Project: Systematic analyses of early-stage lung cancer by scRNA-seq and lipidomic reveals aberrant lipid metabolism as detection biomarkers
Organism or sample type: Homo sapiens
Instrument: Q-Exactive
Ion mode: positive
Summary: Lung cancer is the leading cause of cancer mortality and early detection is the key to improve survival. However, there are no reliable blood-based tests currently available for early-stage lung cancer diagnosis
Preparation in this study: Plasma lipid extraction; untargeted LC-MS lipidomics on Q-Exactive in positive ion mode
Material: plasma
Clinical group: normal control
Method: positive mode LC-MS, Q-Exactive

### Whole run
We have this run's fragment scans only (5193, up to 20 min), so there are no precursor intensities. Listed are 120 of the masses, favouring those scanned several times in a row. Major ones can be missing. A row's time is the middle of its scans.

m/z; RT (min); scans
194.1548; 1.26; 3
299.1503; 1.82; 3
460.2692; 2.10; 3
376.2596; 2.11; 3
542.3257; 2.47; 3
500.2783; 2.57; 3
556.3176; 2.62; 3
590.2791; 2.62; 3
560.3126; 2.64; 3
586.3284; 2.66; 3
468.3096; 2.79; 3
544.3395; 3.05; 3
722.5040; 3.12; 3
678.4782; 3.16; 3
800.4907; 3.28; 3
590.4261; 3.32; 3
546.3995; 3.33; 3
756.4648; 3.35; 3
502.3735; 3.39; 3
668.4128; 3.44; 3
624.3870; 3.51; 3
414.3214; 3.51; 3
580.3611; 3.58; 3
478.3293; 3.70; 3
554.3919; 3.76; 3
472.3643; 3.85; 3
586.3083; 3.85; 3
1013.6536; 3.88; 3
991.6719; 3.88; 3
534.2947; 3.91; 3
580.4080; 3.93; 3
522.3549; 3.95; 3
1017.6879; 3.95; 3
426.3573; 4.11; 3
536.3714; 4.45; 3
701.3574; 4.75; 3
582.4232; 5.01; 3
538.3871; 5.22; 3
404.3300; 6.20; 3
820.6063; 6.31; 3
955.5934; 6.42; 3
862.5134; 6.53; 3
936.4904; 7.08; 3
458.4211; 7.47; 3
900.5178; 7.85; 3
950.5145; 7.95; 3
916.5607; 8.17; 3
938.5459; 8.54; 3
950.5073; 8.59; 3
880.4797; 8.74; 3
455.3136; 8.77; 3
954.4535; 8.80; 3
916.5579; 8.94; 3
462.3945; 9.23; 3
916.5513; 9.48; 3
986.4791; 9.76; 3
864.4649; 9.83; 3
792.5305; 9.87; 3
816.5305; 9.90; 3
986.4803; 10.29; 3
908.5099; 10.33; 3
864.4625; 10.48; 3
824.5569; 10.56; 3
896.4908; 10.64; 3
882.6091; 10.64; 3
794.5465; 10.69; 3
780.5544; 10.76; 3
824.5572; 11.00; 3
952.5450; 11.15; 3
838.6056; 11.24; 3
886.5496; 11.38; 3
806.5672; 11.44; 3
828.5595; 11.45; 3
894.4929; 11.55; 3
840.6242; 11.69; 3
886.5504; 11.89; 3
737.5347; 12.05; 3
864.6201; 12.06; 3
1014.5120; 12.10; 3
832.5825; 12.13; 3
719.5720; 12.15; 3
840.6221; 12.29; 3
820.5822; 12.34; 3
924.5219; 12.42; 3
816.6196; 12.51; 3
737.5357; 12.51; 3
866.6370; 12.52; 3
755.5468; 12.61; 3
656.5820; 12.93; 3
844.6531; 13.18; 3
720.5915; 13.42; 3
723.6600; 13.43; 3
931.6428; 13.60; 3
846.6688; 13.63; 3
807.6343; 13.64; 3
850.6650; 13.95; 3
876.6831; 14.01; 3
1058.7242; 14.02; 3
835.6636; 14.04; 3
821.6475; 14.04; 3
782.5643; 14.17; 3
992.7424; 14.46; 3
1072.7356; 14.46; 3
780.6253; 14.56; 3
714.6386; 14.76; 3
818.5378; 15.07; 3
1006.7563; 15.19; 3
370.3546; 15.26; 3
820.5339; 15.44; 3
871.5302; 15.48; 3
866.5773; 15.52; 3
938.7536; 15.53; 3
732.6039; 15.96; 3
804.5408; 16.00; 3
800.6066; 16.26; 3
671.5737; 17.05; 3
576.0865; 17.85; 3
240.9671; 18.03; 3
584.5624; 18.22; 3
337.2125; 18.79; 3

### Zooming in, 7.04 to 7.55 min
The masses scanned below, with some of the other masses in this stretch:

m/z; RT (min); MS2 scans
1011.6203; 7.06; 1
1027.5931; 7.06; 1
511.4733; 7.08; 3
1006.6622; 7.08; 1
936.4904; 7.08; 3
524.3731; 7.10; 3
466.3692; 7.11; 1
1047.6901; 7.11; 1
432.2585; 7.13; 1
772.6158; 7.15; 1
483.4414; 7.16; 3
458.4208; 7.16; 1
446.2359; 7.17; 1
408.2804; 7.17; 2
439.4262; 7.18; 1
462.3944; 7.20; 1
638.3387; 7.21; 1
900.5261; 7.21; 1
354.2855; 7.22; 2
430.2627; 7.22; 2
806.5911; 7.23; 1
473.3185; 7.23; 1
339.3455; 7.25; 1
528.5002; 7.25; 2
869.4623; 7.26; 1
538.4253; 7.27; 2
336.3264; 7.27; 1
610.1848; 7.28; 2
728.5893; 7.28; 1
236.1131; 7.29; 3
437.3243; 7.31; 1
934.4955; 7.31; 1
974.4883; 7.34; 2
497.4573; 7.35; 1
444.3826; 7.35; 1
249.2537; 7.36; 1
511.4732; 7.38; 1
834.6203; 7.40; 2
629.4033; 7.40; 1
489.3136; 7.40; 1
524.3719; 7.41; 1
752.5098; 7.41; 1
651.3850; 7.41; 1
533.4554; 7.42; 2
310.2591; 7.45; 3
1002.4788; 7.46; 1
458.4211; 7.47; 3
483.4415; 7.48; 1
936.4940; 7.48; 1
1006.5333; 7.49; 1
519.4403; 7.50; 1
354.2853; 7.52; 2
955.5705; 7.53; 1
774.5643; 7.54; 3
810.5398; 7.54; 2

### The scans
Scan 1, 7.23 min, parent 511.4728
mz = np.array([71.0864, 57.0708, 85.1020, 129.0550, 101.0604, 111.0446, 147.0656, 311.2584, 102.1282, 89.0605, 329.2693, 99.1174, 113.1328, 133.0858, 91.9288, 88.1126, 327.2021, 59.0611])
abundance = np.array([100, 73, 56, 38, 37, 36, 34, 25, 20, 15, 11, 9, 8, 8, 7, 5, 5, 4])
The ion is C32H63O4+. Confidence 0.99.
Peak formulas, by exact mass: 57.0708: C4H9+ | 71.0864: C5H11+ | 85.1020: C6H13+ | 99.1174: C7H15+ | 101.0604: C5H9O2+ | 111.0446: C6H7O2+ | 113.1328: C8H17+ | 129.0550: C6H9O3+ | 147.0656: C6H11O4+ | 311.2584: C19H35O3+ | 329.2693: C19H37O4+

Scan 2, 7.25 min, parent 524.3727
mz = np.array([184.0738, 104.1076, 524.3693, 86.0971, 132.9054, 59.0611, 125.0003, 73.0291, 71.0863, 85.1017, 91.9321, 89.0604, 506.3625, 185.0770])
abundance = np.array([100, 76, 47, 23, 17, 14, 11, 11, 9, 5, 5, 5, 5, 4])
Level 3: LPC 18:0 | C26H54NO7P | [M+H]+.
Peak formulas, by exact mass: 71.0863: C5H11+ | 73.0291: C3H5O2+ | 85.1017: C6H13+ | 86.0971: C5H12N+ | 104.1076: C5H14NO+ | 125.0003: C2H6O4P+ | 506.3625: C26H53NO6P+ | 524.3693: precursor

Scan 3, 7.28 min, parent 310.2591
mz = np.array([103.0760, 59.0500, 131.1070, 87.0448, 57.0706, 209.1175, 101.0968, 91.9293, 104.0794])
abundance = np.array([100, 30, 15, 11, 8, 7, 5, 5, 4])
Ion C15H36NO5+, likely [M+NH4]+ of C15H32O5; structure open. Confidence 0.97.
Peak formulas, by exact mass: 57.0706: C4H9+ | 59.0500: C3H7O+ | 87.0448: C4H7O2+ | 101.0968: C6H13O+ | 103.0760: C5H11O2+ | 131.1070: C7H15O2+
Possible structures for C15H32O5 [M+NH4]+ (probability): CCCCOCCOCCOCOCCOCCCC (in silico): 19% | not listed: 81%

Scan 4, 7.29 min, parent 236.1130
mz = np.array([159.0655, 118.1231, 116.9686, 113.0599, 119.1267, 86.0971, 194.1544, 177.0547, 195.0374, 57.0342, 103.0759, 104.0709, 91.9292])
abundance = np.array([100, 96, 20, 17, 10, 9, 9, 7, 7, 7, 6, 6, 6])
The ion is C9H18NO6+. Confidence 0.98.
Peak formulas, by exact mass: 57.0342: C3H5O+ | 103.0759: C5H11O2+ | 113.0599: C6H9O2+ | 159.0655: C7H11O4+

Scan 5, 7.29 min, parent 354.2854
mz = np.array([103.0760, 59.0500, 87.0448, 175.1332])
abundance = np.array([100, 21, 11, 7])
Ion C17H40NO6+, likely [M+NH4]+ of C17H36O6; structure open. Confidence 0.95.
Peak formulas, by exact mass: 59.0500: C3H7O+ | 87.0448: C4H7O2+ | 103.0760: C5H11O2+ | 175.1332: C9H19O3+
Possible structures for C17H36O6 [M+NH4]+ (probability): CCCCOCCOCCOCOCCOCCOCCCC: 42% | not listed: 58%

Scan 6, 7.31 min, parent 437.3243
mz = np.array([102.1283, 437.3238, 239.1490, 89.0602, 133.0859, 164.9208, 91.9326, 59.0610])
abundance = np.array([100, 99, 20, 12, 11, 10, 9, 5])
By mass alone: 102.1283 C6H16N+, 89.0602 C4H9O2+.

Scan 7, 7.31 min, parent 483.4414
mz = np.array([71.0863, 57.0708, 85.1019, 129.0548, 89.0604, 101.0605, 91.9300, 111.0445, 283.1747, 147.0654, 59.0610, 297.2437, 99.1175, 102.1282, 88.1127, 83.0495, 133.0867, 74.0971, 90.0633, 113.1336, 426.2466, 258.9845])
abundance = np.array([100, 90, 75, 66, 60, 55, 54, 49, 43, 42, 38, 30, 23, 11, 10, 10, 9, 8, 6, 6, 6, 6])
Ion C30H59O4+, likely [M+H]+ of C30H58O4; structure open. Confidence 0.95. Class: Fatty Acyls.
Peak formulas, by exact mass: 57.0708: C4H9+ | 71.0863: C5H11+ | 83.0495: C5H7O+ | 85.1019: C6H13+ | 99.1175: C7H15+ | 101.0605: C5H9O2+ | 111.0445: C6H7O2+ | 113.1336: C8H17+ | 129.0548: C6H9O3+ | 147.0654: C6H11O4+ | 297.2437: C18H33O3+
Possible structures for C30H58O4 [M+H]+ (probability): bis(10-methylundecyl) hexanedioate, CC(C)CCCCCCCCCOC(=O)CCCCC(=O)OCCCCCCCCCC(C)C: 24% | didodecyl hexanedioate, CCCCCCCCCCCCOC(=O)CCCCC(=O)OCCCCCCCCCCCC: 9% | bis(2-ethyldecyl) hexanedioate, CCCCCCCCC(CC)COC(=O)CCCCC(=O)OCC(CC)CCCCCCCC: 5% | bis(2-butyloctyl) hexanedioate, CCCCCCC(CCCC)COC(=O)CCCCC(=O)OCC(CCCC)CCCCCC: 4% | not listed: 58%

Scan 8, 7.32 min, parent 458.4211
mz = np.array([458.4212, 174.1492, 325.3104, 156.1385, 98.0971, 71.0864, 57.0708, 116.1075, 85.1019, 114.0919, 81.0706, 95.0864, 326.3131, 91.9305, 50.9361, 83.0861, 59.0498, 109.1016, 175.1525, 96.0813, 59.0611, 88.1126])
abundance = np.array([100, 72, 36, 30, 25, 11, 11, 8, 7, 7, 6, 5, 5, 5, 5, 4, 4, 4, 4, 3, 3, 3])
The ion is C27H56NO4+. Confidence 0.98.
Peak formulas, by exact mass: 57.0708: C4H9+ | 59.0498: C3H7O+ | 71.0864: C5H11+ | 81.0706: C6H9+ | 83.0861: C6H11+ | 85.1019: C6H13+ | 88.1126: C5H14N+ | 95.0864: C7H11+ | 96.0813: C6H10N+ | 98.0971: C6H12N+ | 109.1016: C8H13+ | 114.0919: C6H12NO+ | 116.1075: C6H14NO+ | 156.1385: C9H18NO+ | 174.1492: C9H20NO2+ | 325.3104: C21H41O2+ | 458.4212: precursor

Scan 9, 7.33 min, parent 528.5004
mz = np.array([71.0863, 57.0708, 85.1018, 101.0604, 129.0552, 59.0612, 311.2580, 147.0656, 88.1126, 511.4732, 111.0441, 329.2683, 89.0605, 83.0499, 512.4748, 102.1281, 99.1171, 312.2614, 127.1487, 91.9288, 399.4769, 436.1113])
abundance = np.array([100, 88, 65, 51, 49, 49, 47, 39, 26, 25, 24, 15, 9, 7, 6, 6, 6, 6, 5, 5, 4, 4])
The ion is C32H66NO4+. Confidence 1.00. Class: Fatty Acyls.
Peak formulas, by exact mass: 57.0708: C4H9+ | 71.0863: C5H11+ | 83.0499: C5H7O+ | 85.1018: C6H13+ | 99.1171: C7H15+ | 101.0604: C5H9O2+ | 111.0441: C6H7O2+ | 127.1487: C9H19+ | 129.0552: C6H9O3+ | 147.0656: C6H11O4+ | 329.2683: C19H37O4+ | 511.4732: C32H63O4+

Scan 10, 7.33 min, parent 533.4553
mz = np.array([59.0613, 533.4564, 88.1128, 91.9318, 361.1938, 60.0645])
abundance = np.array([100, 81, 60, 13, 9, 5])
The ion is C32H62NaO4+. This ion alone may not settle the call. Some main peaks are unassigned, so the spectrum may be mixed.

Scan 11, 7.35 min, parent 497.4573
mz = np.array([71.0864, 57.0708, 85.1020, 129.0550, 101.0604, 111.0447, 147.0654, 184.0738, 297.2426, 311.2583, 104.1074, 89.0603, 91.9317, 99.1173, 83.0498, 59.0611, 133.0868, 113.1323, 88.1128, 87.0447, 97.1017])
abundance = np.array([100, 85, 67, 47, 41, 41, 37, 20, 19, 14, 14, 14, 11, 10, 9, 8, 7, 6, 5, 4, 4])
The ion is C31H61O4+. Confidence 0.99.
Peak formulas, by exact mass: 57.0708: C4H9+ | 71.0864: C5H11+ | 83.0498: C5H7O+ | 85.1020: C6H13+ | 87.0447: C4H7O2+ | 97.1017: C7H13+ | 99.1173: C7H15+ | 101.0604: C5H9O2+ | 111.0447: C6H7O2+ | 113.1323: C8H17+ | 129.0550: C6H9O3+ | 147.0654: C6H11O4+ | 297.2426: C18H33O3+ | 311.2583: C19H35O3+

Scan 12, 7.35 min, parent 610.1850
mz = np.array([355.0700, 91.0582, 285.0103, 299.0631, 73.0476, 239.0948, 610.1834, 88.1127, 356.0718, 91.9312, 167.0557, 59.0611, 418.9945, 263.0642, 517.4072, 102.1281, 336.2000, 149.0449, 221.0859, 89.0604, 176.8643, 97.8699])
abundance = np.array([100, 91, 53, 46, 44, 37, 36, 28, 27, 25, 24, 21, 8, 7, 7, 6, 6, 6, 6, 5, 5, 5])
Reads as siloxane background ion. Confidence 0.95.

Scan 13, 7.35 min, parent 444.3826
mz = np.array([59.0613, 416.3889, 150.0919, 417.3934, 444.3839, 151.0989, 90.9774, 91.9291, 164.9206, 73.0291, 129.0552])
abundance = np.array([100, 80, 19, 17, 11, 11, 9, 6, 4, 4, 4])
Neutral losses: CO to 416.3889. By mass alone: 59.0613 C2H7N2+.

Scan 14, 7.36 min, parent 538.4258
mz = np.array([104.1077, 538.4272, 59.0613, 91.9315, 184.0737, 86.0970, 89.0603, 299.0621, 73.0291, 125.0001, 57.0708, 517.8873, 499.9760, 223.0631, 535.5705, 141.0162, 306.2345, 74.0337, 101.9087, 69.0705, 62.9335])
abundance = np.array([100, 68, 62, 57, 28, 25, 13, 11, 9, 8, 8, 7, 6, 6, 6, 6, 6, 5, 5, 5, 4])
A weak lead: LPC O-20:0, C28H60NO6P, [M+H]+. Confidence 0.60.
Peak formulas, by exact mass: 57.0708: C4H9+ | 69.0705: C5H9+ | 73.0291: C3H5O2+ | 86.0970: C5H12N+ | 104.1077: C5H14NO+ | 125.0001: C2H6O4P+ | 538.4272: precursor

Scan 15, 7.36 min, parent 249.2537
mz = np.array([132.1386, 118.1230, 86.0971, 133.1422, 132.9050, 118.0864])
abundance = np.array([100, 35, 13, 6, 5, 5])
By mass alone: 132.1386 C7H18NO+, 118.1230 C6H16NO+.

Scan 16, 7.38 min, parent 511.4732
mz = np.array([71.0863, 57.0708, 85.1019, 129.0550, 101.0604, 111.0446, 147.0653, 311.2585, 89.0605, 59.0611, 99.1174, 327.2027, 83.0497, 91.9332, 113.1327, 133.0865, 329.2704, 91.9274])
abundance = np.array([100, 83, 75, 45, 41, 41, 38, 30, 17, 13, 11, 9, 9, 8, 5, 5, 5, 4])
The ion is C32H63O4+. Confidence 0.99.
Peak formulas, by exact mass: 57.0708: C4H9+ | 71.0863: C5H11+ | 83.0497: C5H7O+ | 85.1019: C6H13+ | 99.1174: C7H15+ | 101.0604: C5H9O2+ | 111.0446: C6H7O2+ | 113.1327: C8H17+ | 129.0550: C6H9O3+ | 147.0653: C6H11O4+ | 311.2585: C19H35O3+ | 329.2704: C19H37O4+

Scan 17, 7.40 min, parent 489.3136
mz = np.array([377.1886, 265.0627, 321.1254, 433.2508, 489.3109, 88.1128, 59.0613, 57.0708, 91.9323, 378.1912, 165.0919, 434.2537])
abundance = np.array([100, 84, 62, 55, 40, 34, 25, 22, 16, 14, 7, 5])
Ion C29H46O4P+, likely [M+H]+ of C29H45O4P; structure open. Confidence 0.94. Class: Organic phosphoric acids and derivatives.
Peak formulas, by exact mass: 57.0708: C4H9+ | 265.0627: C13H14O4P+ | 321.1254: C17H22O4P+ | 377.1886: C21H30O4P+ | 433.2508: C25H38O4P+ | 489.3109: precursor

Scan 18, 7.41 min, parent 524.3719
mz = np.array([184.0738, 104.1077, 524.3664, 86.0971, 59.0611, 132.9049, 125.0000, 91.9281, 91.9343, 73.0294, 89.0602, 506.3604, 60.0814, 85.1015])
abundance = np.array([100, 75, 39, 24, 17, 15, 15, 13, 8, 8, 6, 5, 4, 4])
LPC 18:0, C26H54NO7P, [M+H]+; lysophosphatidylcholine by its class-specific fragments.
Peak formulas, by exact mass: 60.0814: C3H10N+ | 73.0294: C3H5O2+ | 85.1015: C6H13+ | 86.0971: C5H12N+ | 104.1077: C5H14NO+ | 125.0000: C2H6O4P+ | 506.3604: C26H53NO6P+

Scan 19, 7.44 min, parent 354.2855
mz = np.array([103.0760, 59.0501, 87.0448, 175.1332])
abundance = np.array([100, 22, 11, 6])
Ion C17H40NO6+, likely [M+NH4]+ of C17H36O6; structure open. Confidence 0.95.
Peak formulas, by exact mass: 59.0501: C3H7O+ | 87.0448: C4H7O2+ | 103.0760: C5H11O2+ | 175.1332: C9H19O3+
Possible structures for C17H36O6 [M+NH4]+ (probability): CCCCOCCOCCOCOCCOCCOCCCC: 42% | not listed: 58%

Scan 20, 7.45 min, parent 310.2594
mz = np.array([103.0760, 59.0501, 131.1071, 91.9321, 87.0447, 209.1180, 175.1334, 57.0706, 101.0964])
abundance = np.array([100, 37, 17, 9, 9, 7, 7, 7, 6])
Ion C15H36NO5+, likely [M+NH4]+ of C15H32O5; structure open. Confidence 0.97.
Peak formulas, by exact mass: 57.0706: C4H9+ | 59.0501: C3H7O+ | 87.0447: C4H7O2+ | 101.0964: C6H13O+ | 103.0760: C5H11O2+ | 131.1071: C7H15O2+
Possible structures for C15H32O5 [M+NH4]+ (probability): CCCCOCCOCCOCOCCOCCCC (in silico): 19% | not listed: 81%

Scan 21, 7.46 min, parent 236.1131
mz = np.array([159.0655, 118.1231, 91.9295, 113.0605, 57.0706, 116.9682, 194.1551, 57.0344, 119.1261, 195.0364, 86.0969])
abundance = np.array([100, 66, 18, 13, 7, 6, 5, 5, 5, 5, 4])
The ion is C9H18NO6+. Confidence 0.98.
Peak formulas, by exact mass: 57.0344: C3H5O+ | 57.0706: C4H9+ | 113.0605: C6H9O2+ | 159.0655: C7H11O4+

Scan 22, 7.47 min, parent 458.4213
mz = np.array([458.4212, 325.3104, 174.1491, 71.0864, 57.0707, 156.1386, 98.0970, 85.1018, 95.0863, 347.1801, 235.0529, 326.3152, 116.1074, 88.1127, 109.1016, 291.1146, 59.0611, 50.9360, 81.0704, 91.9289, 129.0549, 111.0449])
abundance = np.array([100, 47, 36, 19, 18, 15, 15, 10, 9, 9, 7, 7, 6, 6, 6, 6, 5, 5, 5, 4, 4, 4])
The ion is C27H56NO4+. Confidence 0.98.
Peak formulas, by exact mass: 57.0707: C4H9+ | 71.0864: C5H11+ | 81.0704: C6H9+ | 85.1018: C6H13+ | 88.1127: C5H14N+ | 95.0863: C7H11+ | 98.0970: C6H12N+ | 109.1016: C8H13+ | 111.0449: C6H7O2+ | 116.1074: C6H14NO+ | 129.0549: C6H9O3+ | 156.1386: C9H18NO+ | 174.1491: C9H20NO2+ | 325.3104: C21H41O2+ | 458.4212: precursor

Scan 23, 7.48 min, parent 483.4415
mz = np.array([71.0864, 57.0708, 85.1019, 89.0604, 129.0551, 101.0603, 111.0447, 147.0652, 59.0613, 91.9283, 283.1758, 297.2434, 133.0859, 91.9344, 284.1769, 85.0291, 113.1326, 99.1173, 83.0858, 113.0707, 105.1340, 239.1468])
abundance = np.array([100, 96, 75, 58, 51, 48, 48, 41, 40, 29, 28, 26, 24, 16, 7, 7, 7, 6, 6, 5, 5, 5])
Ion C30H59O4+, likely [M+H]+ of C30H58O4; structure open. Confidence 0.95.
Peak formulas, by exact mass: 57.0708: C4H9+ | 71.0864: C5H11+ | 83.0858: C6H11+ | 85.0291: C4H5O2+ | 85.1019: C6H13+ | 99.1173: C7H15+ | 101.0603: C5H9O2+ | 111.0447: C6H7O2+ | 113.1326: C8H17+ | 129.0551: C6H9O3+ | 147.0652: C6H11O4+ | 297.2434: C18H33O3+
Possible structures for C30H58O4 [M+H]+ (probability): bis(10-methylundecyl) hexanedioate, CC(C)CCCCCCCCCOC(=O)CCCCC(=O)OCCCCCCCCCC(C)C: 24% | didodecyl hexanedioate, CCCCCCCCCCCCOC(=O)CCCCC(=O)OCCCCCCCCCCCC: 9% | bis(2-ethyldecyl) hexanedioate, CCCCCCCCC(CC)COC(=O)CCCCC(=O)OCC(CC)CCCCCCCC: 5% | bis(2-butyloctyl) hexanedioate, CCCCCCC(CCCC)COC(=O)CCCCC(=O)OCC(CCCC)CCCCCC: 4% | not listed: 58%

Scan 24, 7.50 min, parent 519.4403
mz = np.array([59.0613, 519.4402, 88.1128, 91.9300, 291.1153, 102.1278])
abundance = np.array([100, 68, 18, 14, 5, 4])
Tentative composition C31H60NaO4+. This ion alone may not settle the call. Some main peaks are unassigned, so the spectrum may be mixed.

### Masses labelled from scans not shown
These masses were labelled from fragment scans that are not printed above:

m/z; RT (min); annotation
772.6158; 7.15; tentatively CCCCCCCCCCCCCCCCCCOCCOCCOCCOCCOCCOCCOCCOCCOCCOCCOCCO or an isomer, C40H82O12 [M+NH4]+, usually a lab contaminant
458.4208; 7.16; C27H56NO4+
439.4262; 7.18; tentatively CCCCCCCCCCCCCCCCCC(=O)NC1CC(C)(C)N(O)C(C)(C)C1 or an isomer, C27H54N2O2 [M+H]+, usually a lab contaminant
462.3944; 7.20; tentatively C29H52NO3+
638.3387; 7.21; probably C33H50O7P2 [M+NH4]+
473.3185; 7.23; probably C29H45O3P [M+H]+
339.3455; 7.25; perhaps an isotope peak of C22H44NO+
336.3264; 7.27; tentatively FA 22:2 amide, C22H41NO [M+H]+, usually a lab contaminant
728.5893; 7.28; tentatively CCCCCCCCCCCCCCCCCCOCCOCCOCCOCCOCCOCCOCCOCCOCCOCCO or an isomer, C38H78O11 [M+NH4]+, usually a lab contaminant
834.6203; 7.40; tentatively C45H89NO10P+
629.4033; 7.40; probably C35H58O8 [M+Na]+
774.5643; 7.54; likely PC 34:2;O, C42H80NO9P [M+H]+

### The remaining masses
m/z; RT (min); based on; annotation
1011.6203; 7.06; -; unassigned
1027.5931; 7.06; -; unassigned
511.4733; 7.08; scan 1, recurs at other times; C32H63O4+ (perhaps background, or a peak's tail)
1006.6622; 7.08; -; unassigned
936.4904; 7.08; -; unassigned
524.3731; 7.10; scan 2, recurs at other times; LPC 18:0, C26H54NO7P [M+H]+ (perhaps background, or a peak's tail)
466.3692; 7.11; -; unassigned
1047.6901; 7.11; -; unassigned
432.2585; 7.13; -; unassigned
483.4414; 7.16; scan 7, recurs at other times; probably C30H58O4 [M+H]+ (perhaps background, or a peak's tail)
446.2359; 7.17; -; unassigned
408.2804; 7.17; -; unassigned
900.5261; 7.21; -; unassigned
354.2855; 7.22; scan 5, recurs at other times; probably C17H36O6 [M+NH4]+ (perhaps background, or a peak's tail)
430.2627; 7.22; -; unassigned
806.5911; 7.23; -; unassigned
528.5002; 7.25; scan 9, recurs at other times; C32H66NO4+ (perhaps background, or a peak's tail)
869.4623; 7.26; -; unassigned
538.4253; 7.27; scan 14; tentatively LPC O-20:0, C28H60NO6P [M+H]+
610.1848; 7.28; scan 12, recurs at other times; probably a siloxane background ion (perhaps background, or a peak's tail)
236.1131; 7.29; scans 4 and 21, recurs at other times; C9H18NO6+ (perhaps background, or a peak's tail)
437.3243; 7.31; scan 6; unassigned
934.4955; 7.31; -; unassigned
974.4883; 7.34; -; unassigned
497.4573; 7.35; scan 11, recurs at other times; C31H61O4+ (perhaps background, or a peak's tail)
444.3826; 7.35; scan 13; unassigned
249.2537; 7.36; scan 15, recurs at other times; unassigned (perhaps background, or a peak's tail)
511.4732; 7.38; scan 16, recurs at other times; C32H63O4+ (perhaps background, or a peak's tail)
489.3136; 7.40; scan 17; probably C29H45O4P [M+H]+
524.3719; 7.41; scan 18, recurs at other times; LPC 18:0, C26H54NO7P [M+H]+ (perhaps background, or a peak's tail)
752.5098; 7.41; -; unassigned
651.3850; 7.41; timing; probably [M+2Na-H]+ of the molecule that gives 629.4033 (C35H58O8)
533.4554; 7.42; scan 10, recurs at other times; probably C32H62NaO4+ (the spectrum may be mixed) (perhaps background, or a peak's tail)
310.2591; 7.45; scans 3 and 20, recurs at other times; probably C15H32O5 [M+NH4]+ (perhaps background, or a peak's tail)
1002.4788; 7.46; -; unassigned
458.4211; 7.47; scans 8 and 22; C27H56NO4+
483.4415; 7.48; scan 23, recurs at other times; probably C30H58O4 [M+H]+ (perhaps background, or a peak's tail)
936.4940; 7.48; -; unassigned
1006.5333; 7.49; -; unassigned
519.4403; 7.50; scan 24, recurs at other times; tentatively C31H60NaO4+ (the spectrum may be mixed) (perhaps background, or a peak's tail)
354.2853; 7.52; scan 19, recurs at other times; probably C17H36O6 [M+NH4]+ (perhaps background, or a peak's tail)
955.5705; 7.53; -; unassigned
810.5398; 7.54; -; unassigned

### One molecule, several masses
- At 7.40 min, 2 masses probably come from one molecule, C35H58O8: 629.4033 [M+Na]+ and 651.3850 [M+2Na-H]+.